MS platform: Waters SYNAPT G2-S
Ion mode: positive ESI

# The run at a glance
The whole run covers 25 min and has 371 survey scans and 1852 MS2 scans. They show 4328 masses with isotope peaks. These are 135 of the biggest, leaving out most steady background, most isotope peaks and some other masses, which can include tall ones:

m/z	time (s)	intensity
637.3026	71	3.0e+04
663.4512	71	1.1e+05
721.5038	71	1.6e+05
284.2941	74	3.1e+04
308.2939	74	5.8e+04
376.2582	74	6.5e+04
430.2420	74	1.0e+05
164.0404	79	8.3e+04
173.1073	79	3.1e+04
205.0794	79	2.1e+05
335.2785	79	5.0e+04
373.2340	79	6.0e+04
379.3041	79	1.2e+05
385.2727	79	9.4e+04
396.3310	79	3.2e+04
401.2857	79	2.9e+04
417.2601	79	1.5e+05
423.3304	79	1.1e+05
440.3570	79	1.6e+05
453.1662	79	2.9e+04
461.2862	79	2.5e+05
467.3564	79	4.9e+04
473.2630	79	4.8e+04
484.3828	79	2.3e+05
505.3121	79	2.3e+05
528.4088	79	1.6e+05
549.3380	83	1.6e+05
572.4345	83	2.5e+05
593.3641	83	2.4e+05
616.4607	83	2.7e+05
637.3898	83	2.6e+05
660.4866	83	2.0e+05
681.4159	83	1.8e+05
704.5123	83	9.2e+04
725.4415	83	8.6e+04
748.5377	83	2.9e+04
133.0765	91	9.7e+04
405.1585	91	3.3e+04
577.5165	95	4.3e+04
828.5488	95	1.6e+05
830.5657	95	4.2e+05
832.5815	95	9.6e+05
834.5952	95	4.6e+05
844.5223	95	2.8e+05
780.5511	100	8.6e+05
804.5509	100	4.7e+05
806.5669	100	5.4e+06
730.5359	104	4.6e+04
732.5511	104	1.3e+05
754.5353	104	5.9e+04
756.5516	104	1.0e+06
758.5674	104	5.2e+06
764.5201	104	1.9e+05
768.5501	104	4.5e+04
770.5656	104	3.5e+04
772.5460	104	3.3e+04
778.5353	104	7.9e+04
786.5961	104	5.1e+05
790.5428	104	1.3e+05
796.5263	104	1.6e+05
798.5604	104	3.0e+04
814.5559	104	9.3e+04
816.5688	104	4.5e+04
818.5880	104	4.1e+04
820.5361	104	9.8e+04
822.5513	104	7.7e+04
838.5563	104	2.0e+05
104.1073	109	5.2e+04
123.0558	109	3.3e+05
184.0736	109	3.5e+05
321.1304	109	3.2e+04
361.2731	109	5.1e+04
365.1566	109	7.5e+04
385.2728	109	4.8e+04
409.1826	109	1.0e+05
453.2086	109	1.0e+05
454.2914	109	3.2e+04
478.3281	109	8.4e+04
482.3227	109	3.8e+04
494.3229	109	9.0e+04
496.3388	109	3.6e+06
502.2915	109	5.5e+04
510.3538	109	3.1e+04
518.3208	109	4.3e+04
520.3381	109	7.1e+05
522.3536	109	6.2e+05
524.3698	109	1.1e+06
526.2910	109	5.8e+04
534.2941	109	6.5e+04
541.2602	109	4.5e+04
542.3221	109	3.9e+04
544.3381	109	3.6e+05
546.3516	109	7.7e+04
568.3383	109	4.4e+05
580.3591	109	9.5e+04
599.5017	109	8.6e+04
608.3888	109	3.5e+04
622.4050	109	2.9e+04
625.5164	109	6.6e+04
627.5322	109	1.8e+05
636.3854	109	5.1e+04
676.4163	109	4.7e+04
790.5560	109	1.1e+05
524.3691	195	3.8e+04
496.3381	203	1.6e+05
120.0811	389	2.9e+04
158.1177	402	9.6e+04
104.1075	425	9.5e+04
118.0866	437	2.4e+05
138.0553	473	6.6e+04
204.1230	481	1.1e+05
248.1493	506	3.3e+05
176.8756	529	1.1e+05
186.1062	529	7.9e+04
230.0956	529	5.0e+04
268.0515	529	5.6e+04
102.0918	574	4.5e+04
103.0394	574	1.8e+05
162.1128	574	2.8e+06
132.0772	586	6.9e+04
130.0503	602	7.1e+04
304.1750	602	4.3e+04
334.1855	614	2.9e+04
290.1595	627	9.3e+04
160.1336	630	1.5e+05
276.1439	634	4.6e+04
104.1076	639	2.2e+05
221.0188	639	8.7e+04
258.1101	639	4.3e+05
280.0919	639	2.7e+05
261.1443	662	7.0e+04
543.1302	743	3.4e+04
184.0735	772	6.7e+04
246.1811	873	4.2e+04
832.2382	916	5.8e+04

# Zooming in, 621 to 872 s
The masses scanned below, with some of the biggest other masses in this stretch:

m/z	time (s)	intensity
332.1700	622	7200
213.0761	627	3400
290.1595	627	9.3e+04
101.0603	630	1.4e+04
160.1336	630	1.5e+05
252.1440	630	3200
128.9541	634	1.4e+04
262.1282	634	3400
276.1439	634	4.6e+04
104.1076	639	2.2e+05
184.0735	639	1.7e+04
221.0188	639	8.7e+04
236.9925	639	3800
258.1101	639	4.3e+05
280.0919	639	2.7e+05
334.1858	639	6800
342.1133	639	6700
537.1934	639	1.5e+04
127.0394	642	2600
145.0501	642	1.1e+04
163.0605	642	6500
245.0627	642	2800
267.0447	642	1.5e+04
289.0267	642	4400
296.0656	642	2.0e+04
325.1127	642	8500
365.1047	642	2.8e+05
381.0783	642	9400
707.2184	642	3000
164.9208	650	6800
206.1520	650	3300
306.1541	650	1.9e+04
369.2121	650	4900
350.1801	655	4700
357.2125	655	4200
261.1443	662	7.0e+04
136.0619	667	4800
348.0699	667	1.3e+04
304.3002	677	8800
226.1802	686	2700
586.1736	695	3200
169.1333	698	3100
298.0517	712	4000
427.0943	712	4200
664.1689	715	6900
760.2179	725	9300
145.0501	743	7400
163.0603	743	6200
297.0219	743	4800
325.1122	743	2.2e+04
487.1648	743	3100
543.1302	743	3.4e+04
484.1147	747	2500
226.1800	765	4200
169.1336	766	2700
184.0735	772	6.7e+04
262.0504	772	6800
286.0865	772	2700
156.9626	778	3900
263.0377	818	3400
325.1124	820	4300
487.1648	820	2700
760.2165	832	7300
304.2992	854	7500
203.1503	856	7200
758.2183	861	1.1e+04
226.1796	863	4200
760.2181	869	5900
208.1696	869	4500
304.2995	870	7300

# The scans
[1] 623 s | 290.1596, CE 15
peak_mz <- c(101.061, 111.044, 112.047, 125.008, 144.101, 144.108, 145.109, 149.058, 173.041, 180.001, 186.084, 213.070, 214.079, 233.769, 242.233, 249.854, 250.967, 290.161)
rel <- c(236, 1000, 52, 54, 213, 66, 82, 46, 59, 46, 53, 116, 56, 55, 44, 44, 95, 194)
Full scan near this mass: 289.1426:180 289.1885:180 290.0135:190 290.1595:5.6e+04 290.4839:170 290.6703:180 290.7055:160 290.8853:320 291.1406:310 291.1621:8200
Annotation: Best ion formula, uncertain: C13H24NO6+.
Peaks: 290.161: C13H24NO6+ (precursor); 144.101: C7H14NO2+ (C6H10O4 lost); 111.044: C6H7O2+ (C7H17NO4 lost); 101.061: C5H9O2+ (C8H15NO4 lost)

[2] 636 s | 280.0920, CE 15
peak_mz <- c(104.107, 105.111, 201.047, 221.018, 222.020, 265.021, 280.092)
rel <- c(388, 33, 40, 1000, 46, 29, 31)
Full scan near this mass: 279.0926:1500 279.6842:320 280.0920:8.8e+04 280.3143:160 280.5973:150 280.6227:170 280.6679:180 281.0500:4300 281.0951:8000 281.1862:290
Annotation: Glycero-3-phosphocholine, C[N+](C)(C)CCOP(=O)([O-])OCC(O)CO; C8H20NO6P, [M+Na]+. No standard was run. Class: Glycerophospholipids.
Peaks: 280.092: C8H20NNaO6P+ (precursor); 221.018: C5H11NaO6P+ from *CCOP(=O)([O-])OCC(O)CO; 104.107: C5H14NO+ choline
Chance of each structure for C8H20NO6P [M+Na]+: Glycero-3-phosphocholine, C[N+](C)(C)CCOP(=O)([O-])OCC(O)CO (0.95); something else (0.05)

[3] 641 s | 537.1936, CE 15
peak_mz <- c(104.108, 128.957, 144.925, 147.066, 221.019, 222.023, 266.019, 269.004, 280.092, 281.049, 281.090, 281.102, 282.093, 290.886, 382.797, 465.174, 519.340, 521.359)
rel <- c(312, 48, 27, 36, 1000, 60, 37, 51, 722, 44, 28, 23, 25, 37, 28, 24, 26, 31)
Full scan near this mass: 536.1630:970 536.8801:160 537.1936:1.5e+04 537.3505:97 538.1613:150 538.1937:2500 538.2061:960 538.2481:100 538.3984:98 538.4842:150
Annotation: Comes out with scan 2, and together they fit one molecule, C8H20NO6P, as [M+Na]+ there and [2M+Na]+ here. So this ion is probably C16H40N2NaO12P2+.
Peaks: 280.092: C8H20NNaO6P+; 104.108: C5H14NO+

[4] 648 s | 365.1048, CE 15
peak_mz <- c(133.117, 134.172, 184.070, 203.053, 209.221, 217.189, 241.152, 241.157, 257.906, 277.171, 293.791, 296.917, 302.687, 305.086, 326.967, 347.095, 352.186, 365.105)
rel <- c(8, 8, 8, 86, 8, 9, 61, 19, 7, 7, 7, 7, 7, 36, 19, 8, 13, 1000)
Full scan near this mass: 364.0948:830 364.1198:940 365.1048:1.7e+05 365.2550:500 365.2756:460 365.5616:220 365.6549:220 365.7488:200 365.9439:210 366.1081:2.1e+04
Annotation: Ion formula C12H22NaO11+; adduct and structure open.
Peaks: 365.105: C12H22NaO11+ (precursor); 347.095: C12H20NaO10+ (H2O lost); 305.086: C10H18NaO9+ (C2H4O2 lost); 203.053: C6H12NaO6+ (C6H10O5 lost)

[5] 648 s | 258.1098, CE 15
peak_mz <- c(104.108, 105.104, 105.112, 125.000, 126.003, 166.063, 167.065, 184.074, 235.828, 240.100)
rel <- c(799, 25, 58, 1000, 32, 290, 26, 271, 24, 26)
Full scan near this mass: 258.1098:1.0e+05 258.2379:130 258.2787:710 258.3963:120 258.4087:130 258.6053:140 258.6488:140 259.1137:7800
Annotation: Appears at about the same time as scan 2, and together they fit one molecule, C8H20NO6P, as [M+Na]+ there and [M+H]+ here. So this ion is probably C8H21NO6P+.
Peaks: 184.074: C5H15NO4P+ (C3H6O2 lost); 166.063: C5H13NO3P+ (C3H8O3 lost); 125.000: C2H6O4P+ (C6H15NO2 lost); 104.108: C5H14NO+ (C3H7O5P lost)

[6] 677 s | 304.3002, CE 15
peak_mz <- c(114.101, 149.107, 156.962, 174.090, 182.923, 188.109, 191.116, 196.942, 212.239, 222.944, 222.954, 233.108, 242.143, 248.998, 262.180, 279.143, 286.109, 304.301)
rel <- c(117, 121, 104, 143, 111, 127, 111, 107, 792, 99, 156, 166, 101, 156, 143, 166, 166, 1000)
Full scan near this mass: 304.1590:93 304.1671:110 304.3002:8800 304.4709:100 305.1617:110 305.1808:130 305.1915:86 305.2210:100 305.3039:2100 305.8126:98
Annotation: Best ion formula, uncertain: C21H38N+. This scan alone may not settle the call. Much of the strong signal is not assigned to this ion.

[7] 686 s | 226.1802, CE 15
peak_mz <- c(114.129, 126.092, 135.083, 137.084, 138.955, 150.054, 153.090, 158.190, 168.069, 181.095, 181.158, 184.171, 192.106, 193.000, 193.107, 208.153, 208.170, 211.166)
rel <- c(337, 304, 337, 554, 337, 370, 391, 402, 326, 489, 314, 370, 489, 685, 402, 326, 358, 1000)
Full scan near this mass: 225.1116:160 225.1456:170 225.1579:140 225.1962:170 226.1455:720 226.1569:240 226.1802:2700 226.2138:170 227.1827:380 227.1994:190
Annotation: Best ion formula, uncertain: C13H24NO2+. This scan alone may not settle the call. Much of the strong signal is not assigned to this ion.

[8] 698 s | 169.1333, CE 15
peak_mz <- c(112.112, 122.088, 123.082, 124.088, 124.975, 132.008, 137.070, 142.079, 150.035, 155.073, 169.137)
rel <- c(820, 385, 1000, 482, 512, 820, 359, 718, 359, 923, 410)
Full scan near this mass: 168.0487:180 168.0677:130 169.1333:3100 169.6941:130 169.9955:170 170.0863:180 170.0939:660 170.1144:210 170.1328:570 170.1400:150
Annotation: Best ion formula, uncertain: C9H17N2O+. This scan alone may not settle the call. Much of the strong signal is not assigned to this ion.

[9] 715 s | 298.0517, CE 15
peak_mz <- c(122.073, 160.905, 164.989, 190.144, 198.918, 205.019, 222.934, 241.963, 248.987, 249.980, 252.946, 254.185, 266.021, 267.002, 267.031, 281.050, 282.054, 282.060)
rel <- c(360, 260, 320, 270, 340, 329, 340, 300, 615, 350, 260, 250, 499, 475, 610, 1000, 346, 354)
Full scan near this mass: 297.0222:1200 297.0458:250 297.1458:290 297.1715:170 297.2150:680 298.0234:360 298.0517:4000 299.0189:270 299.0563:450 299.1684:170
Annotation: Not annotated.

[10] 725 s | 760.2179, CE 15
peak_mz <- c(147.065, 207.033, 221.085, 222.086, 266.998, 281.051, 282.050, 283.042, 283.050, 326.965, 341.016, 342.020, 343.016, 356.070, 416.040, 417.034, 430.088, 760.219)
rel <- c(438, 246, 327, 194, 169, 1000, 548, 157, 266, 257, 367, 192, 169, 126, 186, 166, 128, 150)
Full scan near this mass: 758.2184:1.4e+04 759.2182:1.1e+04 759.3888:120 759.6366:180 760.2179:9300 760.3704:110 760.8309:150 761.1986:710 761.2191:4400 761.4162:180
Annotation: Likely siloxane background ion.

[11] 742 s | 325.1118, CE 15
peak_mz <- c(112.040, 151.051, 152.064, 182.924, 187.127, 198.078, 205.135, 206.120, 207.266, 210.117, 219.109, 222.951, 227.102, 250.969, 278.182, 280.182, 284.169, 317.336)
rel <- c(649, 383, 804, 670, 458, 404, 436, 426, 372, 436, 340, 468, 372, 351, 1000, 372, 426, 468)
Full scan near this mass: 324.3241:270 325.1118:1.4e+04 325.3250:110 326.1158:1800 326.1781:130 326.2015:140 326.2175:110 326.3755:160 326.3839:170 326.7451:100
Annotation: Low-mass fragments fit 112.040 C5H6NO2+.

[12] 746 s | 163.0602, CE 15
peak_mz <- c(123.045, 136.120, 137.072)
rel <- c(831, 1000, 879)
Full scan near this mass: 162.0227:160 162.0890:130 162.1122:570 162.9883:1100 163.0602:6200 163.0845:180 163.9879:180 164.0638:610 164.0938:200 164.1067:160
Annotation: Best ion formula, uncertain: C6H11O5+. This scan alone may not settle the call. Much of the strong signal is not assigned to this ion.

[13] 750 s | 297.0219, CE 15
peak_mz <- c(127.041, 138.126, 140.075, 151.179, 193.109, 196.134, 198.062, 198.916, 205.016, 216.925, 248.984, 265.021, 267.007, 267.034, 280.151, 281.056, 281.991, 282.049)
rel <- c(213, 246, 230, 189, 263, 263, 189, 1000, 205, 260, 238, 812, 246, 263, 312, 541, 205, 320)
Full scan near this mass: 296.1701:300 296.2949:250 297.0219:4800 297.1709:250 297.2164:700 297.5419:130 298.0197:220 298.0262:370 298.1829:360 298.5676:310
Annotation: Not annotated.

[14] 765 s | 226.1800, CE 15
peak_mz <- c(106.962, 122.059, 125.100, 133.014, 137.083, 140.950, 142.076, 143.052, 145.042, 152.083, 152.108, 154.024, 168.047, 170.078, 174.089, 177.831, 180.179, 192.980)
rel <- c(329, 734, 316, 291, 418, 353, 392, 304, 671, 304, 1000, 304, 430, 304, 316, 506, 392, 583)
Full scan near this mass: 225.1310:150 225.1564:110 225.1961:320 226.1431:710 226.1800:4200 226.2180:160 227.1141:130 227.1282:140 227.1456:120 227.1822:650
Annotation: Best ion formula, uncertain: C13H24NO2+. Much of the strong signal is not assigned to this ion.

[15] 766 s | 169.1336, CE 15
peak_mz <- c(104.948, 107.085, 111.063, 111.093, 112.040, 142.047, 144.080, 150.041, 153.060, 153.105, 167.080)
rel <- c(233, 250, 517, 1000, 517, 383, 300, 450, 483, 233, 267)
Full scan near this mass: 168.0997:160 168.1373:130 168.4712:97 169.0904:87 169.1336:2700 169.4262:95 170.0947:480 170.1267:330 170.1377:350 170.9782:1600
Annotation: Low-mass fragments fit 111.093 C6H11N2+.

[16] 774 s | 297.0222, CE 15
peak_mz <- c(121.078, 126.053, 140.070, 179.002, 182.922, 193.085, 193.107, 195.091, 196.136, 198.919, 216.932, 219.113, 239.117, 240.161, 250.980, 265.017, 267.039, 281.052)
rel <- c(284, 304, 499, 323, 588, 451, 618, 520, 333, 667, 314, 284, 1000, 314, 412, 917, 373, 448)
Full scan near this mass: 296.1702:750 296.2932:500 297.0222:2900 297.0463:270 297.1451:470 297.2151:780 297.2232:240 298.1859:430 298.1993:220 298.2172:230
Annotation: No confident match or formula. The spectrum may be mixed.

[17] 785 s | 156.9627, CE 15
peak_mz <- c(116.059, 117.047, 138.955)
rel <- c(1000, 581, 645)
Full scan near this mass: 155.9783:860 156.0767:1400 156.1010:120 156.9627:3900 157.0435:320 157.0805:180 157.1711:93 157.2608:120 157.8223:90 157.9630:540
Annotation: Best ion formula, uncertain: C2H5O4S2+. This scan alone may not settle the call. Much of the strong signal is not assigned to this ion.

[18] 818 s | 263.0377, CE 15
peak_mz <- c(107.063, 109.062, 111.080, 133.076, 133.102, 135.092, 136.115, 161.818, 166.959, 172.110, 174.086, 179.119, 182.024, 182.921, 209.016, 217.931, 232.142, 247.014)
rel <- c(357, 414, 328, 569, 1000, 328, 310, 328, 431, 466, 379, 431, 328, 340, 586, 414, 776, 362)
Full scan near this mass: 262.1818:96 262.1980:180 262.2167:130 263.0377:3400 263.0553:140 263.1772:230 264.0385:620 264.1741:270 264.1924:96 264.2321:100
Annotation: No annotation.

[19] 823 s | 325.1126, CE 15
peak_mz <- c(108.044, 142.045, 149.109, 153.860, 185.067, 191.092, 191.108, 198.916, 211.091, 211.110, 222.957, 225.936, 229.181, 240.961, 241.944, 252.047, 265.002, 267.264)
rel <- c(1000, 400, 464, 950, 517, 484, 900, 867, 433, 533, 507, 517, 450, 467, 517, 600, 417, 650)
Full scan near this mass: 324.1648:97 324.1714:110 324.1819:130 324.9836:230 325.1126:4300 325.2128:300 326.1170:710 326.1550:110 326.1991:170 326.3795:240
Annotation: Unassigned.

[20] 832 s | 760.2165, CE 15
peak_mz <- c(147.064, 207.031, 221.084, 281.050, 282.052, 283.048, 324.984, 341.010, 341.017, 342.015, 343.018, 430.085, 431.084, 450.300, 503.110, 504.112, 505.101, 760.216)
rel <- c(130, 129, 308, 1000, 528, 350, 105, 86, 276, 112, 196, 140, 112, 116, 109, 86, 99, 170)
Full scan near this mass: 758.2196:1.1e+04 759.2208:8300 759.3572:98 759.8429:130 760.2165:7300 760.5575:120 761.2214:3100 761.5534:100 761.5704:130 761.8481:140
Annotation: Likely siloxane background ion.

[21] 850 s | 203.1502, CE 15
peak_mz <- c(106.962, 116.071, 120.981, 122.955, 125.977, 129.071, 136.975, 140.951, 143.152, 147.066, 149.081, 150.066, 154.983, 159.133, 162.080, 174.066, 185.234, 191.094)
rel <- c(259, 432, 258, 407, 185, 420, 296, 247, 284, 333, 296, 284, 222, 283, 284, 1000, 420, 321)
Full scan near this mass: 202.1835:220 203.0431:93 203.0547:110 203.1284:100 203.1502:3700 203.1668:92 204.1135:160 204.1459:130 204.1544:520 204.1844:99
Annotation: Low-mass fragments fit 116.071 C5H10NO2+.

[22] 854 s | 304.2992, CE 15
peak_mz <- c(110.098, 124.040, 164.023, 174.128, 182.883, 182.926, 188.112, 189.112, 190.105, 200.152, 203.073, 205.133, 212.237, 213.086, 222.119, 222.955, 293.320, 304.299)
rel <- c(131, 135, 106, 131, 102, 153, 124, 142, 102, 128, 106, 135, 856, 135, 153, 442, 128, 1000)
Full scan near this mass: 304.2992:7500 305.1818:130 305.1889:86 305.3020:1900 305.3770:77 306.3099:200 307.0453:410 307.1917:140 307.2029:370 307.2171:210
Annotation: [M]+ of C21H38N; a weak lead is Benzododecinium, CCCCCCCCCCCC[N+](C)(C)Cc1ccccc1 or something close to it. Much of the strong signal is not assigned to this ion.

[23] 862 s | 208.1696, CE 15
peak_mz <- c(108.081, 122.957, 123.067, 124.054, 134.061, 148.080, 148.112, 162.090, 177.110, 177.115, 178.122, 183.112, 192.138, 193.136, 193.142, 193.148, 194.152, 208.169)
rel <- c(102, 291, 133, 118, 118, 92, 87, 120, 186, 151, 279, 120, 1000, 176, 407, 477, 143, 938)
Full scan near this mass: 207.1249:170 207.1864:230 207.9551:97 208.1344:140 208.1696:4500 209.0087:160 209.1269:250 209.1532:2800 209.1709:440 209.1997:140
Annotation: Best ion formula, uncertain: C13H22NO+.
Peaks: 208.169: C13H22NO+ (precursor); 193.148: C12H19NO+•; 192.138: C12H18NO+ (CH4 lost); 178.122: C11H16NO+ (C2H6 lost); 148.112: C10H14N+ (C3H8O lost); 123.067: C7H9NO+•; 108.081: C7H10N+ (C6H12O lost)
Chance of each structure for C13H21NO [M+H]+: 3,6-ditert-butyl-1H-pyridin-2-one, CC(C)(C)c1ccc(C(C)(C)C)c(=O)[nH]1 (0.10); 2,6-ditert-butyl-1H-pyridin-4-one, CC(C)(C)c1cc(=O)cc(C(C)(C)C)[nH]1 (0.03); something else (0.87)

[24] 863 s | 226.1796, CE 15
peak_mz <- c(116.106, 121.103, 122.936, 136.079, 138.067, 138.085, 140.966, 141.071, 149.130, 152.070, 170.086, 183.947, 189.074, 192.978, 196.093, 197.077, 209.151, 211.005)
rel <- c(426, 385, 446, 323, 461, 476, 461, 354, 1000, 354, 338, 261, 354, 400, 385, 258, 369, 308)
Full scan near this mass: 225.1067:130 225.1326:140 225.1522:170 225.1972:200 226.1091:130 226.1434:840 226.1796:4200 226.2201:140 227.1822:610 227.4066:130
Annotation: Best ion formula, uncertain: C13H24NO2+. This scan alone may not settle the call. Much of the strong signal is not assigned to this ion.

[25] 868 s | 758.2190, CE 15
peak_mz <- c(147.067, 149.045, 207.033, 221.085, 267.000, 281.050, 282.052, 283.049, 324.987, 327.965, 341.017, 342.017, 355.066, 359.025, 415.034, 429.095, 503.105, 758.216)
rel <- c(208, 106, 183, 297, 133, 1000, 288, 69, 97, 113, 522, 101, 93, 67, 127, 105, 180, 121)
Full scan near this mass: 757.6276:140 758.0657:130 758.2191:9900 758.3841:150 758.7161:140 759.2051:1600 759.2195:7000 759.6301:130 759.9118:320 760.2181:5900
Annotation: Likely siloxane background ion.

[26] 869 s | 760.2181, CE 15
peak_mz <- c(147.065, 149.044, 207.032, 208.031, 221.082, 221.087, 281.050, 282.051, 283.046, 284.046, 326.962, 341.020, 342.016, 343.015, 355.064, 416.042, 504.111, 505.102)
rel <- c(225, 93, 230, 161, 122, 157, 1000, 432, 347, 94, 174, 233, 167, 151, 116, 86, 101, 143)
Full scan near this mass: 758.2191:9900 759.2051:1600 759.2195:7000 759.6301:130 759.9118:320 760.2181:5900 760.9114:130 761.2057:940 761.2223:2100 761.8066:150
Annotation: Likely siloxane background ion.

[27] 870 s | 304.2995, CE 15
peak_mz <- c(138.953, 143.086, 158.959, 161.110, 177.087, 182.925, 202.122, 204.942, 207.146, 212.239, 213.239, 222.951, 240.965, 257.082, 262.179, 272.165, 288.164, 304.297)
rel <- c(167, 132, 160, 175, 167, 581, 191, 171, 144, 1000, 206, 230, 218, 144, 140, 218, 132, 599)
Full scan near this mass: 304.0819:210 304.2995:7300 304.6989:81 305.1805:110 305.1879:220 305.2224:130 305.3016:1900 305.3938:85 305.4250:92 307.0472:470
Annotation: Best ion formula, uncertain: C21H38N+. Much of the strong signal is not assigned to this ion.

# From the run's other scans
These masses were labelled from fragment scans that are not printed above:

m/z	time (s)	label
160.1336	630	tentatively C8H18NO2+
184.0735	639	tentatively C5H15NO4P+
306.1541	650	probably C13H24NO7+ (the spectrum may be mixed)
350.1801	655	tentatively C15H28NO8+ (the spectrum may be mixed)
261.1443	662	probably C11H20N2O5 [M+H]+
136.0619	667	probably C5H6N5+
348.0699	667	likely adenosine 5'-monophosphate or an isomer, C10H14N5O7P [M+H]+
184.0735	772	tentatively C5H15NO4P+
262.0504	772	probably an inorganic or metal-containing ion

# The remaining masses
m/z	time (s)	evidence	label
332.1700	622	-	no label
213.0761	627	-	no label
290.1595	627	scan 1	tentatively C13H24NO6+
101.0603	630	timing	probably an in-source fragment of the molecule that gives 290.1595 (tentatively C13H24NO6+)
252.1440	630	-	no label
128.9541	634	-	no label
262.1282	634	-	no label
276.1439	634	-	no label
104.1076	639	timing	probably an in-source fragment of the molecule that gives 280.0919 (Glycero-3-phosphocholine)
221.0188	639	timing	probably an in-source fragment of the molecule that gives 280.0919 (Glycero-3-phosphocholine)
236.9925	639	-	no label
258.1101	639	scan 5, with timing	probably [M+H]+ of the molecule that gives 280.0919 (Glycero-3-phosphocholine)
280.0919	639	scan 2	Glycero-3-phosphocholine, C8H20NO6P [M+Na]+
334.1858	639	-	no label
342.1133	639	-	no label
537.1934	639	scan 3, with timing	probably [2M+Na]+ of the molecule that gives 280.0919 (Glycero-3-phosphocholine)
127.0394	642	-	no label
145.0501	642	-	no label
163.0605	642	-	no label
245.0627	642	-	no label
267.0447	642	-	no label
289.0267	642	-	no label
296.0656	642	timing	probably [M+K]+ of the molecule that gives 280.0919 (Glycero-3-phosphocholine)
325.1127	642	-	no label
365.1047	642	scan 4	C12H22NaO11+, which with 381.0783 and 707.2184 fits [M+Na]+ of C12H22O11
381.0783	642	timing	probably [M+K]+ of the molecule that gives 365.1047 (C12H22O11)
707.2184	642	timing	probably [2M+Na]+ of the molecule that gives 365.1047 (C12H22O11)
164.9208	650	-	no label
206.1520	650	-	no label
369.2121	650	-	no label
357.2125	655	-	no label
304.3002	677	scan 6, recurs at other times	tentatively C21H38N+ (the spectrum may be mixed) (perhaps background, or a peak's tail)
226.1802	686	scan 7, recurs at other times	tentatively C13H24NO2+ (the spectrum may be mixed) (perhaps background, or a peak's tail)
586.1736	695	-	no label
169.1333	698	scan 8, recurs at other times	tentatively C9H17N2O+ (the spectrum may be mixed) (perhaps background, or a peak's tail)
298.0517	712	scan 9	no label
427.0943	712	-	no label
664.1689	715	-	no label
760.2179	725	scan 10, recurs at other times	probably a siloxane background ion (perhaps background, or a peak's tail)
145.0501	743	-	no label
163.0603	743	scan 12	tentatively C6H11O5+ (the spectrum may be mixed)
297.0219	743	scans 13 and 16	no label
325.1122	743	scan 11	no label
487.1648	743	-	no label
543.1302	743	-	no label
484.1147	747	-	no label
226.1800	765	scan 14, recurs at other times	tentatively C13H24NO2+ (the spectrum may be mixed) (perhaps background, or a peak's tail)
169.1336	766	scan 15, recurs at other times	no label (perhaps background, or a peak's tail)
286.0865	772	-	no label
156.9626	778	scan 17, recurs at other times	tentatively C2H5O4S2+ (the spectrum may be mixed) (perhaps background, or a peak's tail)
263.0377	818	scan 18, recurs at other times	no label (perhaps background, or a peak's tail)
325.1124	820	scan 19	no label
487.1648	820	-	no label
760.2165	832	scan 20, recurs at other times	probably a siloxane background ion (perhaps background, or a peak's tail)
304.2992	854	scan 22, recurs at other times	tentatively Benzododecinium or an isomer, C21H38N [M]+ (the spectrum may be mixed), usually a lab contaminant (perhaps background, or a peak's tail)
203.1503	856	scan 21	no label
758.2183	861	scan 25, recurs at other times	probably a siloxane background ion (perhaps background, or a peak's tail)
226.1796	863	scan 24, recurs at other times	tentatively C13H24NO2+ (the spectrum may be mixed) (perhaps background, or a peak's tail)
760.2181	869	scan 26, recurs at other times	probably a siloxane background ion (perhaps background, or a peak's tail)
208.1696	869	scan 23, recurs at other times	tentatively C13H22NO+ (perhaps background, or a peak's tail)
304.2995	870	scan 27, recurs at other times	tentatively C21H38N+ (the spectrum may be mixed) (perhaps background, or a peak's tail)

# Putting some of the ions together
- At 639 s, 6 masses probably come from one molecule, Glycero-3-phosphocholine (C8H20NO6P): 280.0919 [M+Na]+, 258.1101 [M+H]+, 296.0656 [M+K]+, 537.1934 [2M+Na]+, 104.1076 fragment and 221.0188 fragment.
- At 642 s, 3 masses probably come from one molecule, C12H22O11: 365.1047 [M+Na]+, 381.0783 [M+K]+ and 707.2184 [2M+Na]+.